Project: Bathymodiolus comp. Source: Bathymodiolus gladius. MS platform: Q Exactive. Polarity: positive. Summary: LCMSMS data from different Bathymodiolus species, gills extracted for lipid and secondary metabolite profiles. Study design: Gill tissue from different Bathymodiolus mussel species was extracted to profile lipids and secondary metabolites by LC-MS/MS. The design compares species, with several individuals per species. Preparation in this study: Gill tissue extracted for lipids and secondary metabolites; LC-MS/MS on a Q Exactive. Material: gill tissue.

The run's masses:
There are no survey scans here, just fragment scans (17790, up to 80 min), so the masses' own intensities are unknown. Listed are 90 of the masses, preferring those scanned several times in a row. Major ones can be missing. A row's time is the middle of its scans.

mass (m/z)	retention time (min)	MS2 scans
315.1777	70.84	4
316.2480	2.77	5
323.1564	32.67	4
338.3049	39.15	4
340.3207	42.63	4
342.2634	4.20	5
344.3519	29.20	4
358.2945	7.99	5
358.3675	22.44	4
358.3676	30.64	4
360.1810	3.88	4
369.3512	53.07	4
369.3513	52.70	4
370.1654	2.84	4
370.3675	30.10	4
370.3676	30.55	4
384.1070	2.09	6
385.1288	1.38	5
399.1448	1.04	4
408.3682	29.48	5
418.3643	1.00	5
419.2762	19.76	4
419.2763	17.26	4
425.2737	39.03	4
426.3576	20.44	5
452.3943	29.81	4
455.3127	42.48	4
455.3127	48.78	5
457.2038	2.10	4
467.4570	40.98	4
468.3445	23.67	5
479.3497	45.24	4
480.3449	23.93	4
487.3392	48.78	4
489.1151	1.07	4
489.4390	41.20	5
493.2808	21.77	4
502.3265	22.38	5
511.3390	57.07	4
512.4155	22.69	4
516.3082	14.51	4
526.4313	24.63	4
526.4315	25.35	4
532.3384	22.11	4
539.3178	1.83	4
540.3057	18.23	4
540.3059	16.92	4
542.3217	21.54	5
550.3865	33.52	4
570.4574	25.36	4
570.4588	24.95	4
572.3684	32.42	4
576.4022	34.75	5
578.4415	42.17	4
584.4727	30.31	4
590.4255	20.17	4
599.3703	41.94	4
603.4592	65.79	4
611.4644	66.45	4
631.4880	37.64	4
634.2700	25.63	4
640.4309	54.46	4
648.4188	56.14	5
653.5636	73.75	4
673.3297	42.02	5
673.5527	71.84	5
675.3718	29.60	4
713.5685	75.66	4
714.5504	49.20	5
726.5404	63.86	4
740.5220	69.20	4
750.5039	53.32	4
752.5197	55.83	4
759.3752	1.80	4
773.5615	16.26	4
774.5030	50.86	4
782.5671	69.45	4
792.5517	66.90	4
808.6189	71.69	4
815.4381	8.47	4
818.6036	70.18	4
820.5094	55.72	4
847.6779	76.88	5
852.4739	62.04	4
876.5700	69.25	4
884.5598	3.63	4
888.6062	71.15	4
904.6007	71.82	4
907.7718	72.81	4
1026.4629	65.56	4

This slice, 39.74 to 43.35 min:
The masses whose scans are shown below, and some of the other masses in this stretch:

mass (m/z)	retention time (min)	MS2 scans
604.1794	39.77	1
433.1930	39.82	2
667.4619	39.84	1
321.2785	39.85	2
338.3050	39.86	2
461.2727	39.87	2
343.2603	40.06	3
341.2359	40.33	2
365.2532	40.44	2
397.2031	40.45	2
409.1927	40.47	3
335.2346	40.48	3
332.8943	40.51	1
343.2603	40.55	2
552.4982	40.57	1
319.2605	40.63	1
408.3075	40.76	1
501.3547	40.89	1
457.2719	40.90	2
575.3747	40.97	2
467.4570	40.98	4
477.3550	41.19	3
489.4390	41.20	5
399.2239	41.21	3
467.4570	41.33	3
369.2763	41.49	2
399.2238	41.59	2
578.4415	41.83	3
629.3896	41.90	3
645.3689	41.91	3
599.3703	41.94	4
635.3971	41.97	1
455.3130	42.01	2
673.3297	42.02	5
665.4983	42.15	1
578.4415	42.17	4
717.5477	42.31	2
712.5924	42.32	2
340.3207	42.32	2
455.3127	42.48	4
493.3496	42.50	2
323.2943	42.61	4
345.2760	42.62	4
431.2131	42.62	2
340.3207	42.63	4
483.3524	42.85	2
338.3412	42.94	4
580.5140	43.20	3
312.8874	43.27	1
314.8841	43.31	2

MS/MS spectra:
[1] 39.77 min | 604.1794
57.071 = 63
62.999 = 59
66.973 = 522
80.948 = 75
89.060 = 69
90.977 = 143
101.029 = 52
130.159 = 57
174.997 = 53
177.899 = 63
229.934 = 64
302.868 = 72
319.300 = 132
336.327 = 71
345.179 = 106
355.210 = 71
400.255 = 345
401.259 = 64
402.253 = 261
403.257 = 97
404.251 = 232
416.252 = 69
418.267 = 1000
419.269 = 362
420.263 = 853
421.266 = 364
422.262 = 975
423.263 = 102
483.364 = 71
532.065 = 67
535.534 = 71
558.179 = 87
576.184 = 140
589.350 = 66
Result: Fragments with one fitting formula: 130.159 C8H20N+, 89.060 C4H9O2+.

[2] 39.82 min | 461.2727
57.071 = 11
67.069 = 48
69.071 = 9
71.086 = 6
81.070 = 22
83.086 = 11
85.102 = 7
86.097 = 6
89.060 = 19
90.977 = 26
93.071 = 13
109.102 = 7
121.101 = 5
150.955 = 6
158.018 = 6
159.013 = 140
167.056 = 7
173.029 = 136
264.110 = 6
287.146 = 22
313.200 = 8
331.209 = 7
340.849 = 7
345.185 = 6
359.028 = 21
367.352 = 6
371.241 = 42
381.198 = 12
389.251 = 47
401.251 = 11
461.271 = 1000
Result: Fragments with one fitting formula: 109.102 C8H13+, 93.071 C7H9+, 89.060 C4H9O2+, 85.102 C6H13+, 83.086 C6H11+, 81.070 C6H9+, 69.071 C5H9+, 57.071 C4H9+.

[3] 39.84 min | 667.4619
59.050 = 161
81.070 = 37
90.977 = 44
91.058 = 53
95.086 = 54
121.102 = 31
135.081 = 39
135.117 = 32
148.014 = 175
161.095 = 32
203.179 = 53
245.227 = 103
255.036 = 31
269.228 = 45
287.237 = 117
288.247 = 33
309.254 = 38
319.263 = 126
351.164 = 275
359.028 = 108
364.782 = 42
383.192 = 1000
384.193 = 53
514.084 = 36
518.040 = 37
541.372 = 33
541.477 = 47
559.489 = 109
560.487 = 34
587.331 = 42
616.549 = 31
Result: Fragments with one fitting formula: 95.086 C7H11+, 59.050 C3H7O+.

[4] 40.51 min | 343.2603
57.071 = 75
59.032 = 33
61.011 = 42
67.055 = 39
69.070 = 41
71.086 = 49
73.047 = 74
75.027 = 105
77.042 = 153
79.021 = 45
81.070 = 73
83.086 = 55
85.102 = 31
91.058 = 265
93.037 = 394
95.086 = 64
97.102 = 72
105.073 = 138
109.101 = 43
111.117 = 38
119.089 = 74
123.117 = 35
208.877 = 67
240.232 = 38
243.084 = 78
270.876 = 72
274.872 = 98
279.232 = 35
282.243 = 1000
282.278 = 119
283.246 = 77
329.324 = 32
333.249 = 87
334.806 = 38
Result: Best ion formula, uncertain: C18H35N2O4+.

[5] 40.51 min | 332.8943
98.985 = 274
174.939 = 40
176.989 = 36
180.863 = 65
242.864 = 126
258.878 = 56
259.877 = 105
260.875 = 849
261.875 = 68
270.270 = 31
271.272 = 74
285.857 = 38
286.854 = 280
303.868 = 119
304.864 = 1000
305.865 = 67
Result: Likely inorganic or metal-containing ion.

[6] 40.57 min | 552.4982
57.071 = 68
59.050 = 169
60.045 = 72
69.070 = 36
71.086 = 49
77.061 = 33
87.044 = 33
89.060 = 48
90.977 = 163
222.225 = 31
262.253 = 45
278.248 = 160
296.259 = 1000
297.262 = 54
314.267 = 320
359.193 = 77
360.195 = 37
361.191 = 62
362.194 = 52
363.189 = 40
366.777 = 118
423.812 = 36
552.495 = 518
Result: Fragments with one fitting formula: 60.045 C2H6NO+, 59.050 C3H7O+.

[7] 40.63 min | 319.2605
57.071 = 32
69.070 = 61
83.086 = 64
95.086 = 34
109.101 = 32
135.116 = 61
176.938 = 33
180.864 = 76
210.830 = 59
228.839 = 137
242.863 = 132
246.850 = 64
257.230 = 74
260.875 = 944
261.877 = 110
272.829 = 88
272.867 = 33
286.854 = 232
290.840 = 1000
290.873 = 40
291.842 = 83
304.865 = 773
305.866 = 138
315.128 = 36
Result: Fragments with one fitting formula: 83.086 C6H11+, 69.070 C5H9+.

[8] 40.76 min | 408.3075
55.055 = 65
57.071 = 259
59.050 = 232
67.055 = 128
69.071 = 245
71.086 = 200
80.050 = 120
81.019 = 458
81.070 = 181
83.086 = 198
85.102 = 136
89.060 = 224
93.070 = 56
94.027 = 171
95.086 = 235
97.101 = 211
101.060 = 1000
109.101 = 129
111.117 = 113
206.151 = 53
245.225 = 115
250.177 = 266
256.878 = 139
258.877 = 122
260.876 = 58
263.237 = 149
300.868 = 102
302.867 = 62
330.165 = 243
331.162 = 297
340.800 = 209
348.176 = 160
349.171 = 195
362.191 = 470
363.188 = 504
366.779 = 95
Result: Fragments with one fitting formula: 111.117 C8H15+, 109.101 C8H13+, 101.060 C5H9O2+, 97.101 C7H13+, 95.086 C7H11+, 93.070 C7H9+, 89.060 C4H9O2+, 85.102 C6H13+, 83.086 C6H11+, 81.070 C6H9+, 80.050 C5H6N+, 71.086 C5H11+, 69.071 C5H9+, 67.055 C5H7+, 59.050 C3H7O+. Often a marker: 89.060 (polyethylene glycol unit); isomers are possible.

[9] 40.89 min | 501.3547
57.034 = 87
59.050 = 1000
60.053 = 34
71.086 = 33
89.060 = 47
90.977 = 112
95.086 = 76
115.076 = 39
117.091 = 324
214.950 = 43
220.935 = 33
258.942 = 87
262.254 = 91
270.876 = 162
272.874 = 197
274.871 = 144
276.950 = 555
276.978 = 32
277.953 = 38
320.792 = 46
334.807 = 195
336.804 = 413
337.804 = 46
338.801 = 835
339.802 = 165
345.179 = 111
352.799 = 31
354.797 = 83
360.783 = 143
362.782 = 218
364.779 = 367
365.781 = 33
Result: Fragments with one fitting formula: 117.091 C6H13O2+, 95.086 C7H11+.

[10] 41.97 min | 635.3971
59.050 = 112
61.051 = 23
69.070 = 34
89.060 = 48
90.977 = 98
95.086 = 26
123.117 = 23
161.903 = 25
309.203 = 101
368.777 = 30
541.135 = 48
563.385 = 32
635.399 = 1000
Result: Fragments with one fitting formula: 95.086 C7H11+, 89.060 C4H9O2+, 69.070 C5H9+, 59.050 C3H7O+. Often a marker: 89.060 (polyethylene glycol unit); isomers are possible.

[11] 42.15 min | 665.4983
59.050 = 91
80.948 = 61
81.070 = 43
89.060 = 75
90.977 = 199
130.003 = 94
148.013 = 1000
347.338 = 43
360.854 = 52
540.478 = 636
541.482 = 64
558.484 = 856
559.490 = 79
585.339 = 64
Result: Likely formula C36H71N2O5P ([M+Na]+, ion C36H71N2NaO5P+). This ion alone may not settle the call.
Fragment ions: 59.050 C3H7O+; 81.070 C6H9+; 148.013 C2H8NNaO3P+; 540.478 C34H63NNaO2+

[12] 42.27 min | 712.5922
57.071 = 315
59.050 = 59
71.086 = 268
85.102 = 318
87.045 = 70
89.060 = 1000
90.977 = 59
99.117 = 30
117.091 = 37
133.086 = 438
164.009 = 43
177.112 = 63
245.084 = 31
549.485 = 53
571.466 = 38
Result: Best ion formula, uncertain: C38H82NO10+.
Possible structures for C38H78O10 [M+NH4]+ (probability): CCCCCCCCCCOCCOCCOCCOCCOCCOCCOCCOCCOCCOCCCCCCCCCC, p=20%; CCCCCCCCCCCCCCCCCCCCOCCOCCOCCOCCOCCOCCOCCOCCOCCO (in silico), p=6%; none of these, p=74%
Fragment ions: 57.071 C4H9+; 59.050 C3H7O+; 71.086 C5H11+; 85.102 C6H13+; 87.045 C4H7O2+

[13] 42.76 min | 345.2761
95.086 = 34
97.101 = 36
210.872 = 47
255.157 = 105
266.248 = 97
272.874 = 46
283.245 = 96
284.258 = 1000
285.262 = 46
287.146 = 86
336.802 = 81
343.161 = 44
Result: Ion formula C21H38NaO2+; adduct and structure open. This ion alone may not settle the call.

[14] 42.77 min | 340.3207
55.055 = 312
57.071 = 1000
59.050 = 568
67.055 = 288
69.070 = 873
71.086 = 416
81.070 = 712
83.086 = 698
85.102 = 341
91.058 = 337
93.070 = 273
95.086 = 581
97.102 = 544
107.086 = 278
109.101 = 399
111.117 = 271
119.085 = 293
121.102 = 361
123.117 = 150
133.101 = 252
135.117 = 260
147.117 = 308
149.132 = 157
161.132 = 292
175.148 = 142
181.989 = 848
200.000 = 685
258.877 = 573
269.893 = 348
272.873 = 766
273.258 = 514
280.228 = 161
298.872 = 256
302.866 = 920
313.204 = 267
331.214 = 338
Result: Likely formula C21H38O2 ([M+NH4]+, ion C21H42NO2+).
Fragment ions: 55.055 C4H7+; 57.071 C4H9+; 59.050 C3H7O+; 67.055 C5H7+; 69.070 C5H9+; 71.086 C5H11+; 81.070 C6H9+; 83.086 C6H11+; 85.102 C6H13+; 93.070 C7H9+; 95.086 C7H11+; 97.102 C7H13+; 107.086 C8H11+; 109.101 C8H13+; 111.117 C8H15+; 119.085 C9H11+; 121.102 C9H13+; 123.117 C9H15+; 133.101 C10H13+; 135.117 C10H15+; 147.117 C11H15+; 149.132 C11H17+; 161.132 C12H17+; 175.148 C13H19+; 273.258 C20H33+

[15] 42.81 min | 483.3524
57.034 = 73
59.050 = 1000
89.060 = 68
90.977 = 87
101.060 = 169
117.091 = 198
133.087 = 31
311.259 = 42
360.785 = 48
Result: PPG (8), CC(O)COC(C)COC(C)COC(C)COC(C)COC(C)COC(C)COC(C)CO or a close isomer (C24H50O9, [M+H]+). Class: Organooxygen compounds.
Possible structures for C24H50O9 [M+H]+ (probability): PPG (8), CC(O)COC(C)COC(C)COC(C)COC(C)COC(C)COC(C)COC(C)CO, p=43%; none of these, p=57%
Fragment ions: 57.034 C3H5O+; 59.050 C3H7O+; 89.060 C4H9O2+; 101.060 C5H9O2+; 117.091 C6H13O2+

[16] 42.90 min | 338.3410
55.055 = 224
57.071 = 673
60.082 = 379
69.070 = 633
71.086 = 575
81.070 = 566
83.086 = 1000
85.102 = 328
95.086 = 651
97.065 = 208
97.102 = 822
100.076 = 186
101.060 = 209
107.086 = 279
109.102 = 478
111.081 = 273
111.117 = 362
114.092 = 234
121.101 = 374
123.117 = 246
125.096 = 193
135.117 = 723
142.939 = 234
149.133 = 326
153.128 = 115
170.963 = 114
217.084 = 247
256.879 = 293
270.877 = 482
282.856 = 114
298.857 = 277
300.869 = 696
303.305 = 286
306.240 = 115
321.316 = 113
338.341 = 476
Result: Ion formula C22H44NO+; adduct and structure open.
Fragment ions: 55.055 C4H7+; 57.071 C4H9+; 60.082 C3H10N+; 69.070 C5H9+; 71.086 C5H11+; 81.070 C6H9+; 83.086 C6H11+; 85.102 C6H13+; 95.086 C7H11+; 97.065 C6H9O+; 97.102 C7H13+; 100.076 C5H10NO+; 107.086 C8H11+; 109.102 C8H13+; 111.081 C7H11O+; 111.117 C8H15+; 114.092 C6H12NO+; 121.101 C9H13+; 123.117 C9H15+; 125.096 C8H13O+; 135.117 C10H15+; 149.133 C11H17+; 153.128 C10H17O+; 303.305 C22H39+ loss of H2O + NH3; 321.316 C22H41O+ loss of NH3; 338.341 C22H44NO+ precursor

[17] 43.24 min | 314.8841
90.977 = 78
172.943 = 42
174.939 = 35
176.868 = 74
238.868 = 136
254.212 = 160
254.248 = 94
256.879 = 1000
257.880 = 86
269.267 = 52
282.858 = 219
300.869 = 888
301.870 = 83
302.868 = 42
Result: Likely inorganic or metal-containing ion.

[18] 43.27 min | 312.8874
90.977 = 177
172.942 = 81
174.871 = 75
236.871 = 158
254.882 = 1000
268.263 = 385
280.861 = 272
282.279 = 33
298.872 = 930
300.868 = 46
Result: Likely inorganic or metal-containing ion.

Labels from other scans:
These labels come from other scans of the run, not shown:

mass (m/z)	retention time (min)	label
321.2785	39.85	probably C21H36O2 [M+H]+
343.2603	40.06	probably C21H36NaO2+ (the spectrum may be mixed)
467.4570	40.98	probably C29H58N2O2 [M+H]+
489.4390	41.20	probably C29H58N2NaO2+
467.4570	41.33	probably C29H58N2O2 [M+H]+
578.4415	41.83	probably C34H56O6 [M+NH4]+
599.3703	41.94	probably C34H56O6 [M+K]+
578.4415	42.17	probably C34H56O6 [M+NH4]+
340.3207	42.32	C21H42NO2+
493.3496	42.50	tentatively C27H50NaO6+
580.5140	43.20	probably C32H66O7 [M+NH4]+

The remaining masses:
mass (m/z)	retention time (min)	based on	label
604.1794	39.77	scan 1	unknown
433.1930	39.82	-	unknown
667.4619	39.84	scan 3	unknown
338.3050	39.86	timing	probably [M+NH4]+ of the molecule that gives 321.2785 (C21H36O2)
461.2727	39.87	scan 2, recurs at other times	unknown (perhaps background, or a peak's tail)
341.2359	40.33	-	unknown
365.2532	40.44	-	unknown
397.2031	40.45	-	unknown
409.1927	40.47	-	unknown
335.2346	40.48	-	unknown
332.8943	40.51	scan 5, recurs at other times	probably an inorganic or metal-containing ion (perhaps background, or a peak's tail)
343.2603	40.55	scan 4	tentatively C18H35N2O4+
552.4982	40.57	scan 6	unknown
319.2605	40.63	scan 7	unknown
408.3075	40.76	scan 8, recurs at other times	unknown (perhaps background, or a peak's tail)
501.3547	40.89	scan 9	unknown
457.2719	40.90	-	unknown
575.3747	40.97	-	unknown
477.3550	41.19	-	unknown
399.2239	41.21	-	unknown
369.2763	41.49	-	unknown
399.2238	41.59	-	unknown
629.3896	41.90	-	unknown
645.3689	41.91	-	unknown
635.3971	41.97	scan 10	unknown
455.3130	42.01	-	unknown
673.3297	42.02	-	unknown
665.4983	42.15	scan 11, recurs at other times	probably C36H71N2O5P [M+Na]+ (perhaps background, or a peak's tail)
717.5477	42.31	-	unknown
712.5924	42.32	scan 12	tentatively C38H82NO10+
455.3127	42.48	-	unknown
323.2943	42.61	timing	probably [M+H]+ of the molecule that gives 340.3207 (C21H38O2)
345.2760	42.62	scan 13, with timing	probably [M+Na]+ of the molecule that gives 340.3207 (C21H38O2)
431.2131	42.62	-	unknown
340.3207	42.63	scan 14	probably C21H38O2 [M+NH4]+
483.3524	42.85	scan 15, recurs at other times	PPG (8) or an isomer, C24H50O9 [M+H]+, usually a lab contaminant (perhaps background, or a peak's tail)
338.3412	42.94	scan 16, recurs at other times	C22H44NO+ (perhaps background, or a peak's tail)
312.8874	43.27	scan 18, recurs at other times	probably an inorganic or metal-containing ion (perhaps background, or a peak's tail)
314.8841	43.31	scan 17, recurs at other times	probably an inorganic or metal-containing ion (perhaps background, or a peak's tail)

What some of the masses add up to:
- At 39.85 min, 2 masses probably come from one molecule, C21H36O2: 321.2785 [M+H]+ and 338.3050 [M+NH4]+.
- At 42.63 min, 3 masses probably come from one molecule, C21H38O2: 340.3207 [M+NH4]+, 323.2943 [M+H]+ and 345.2760 [M+Na]+.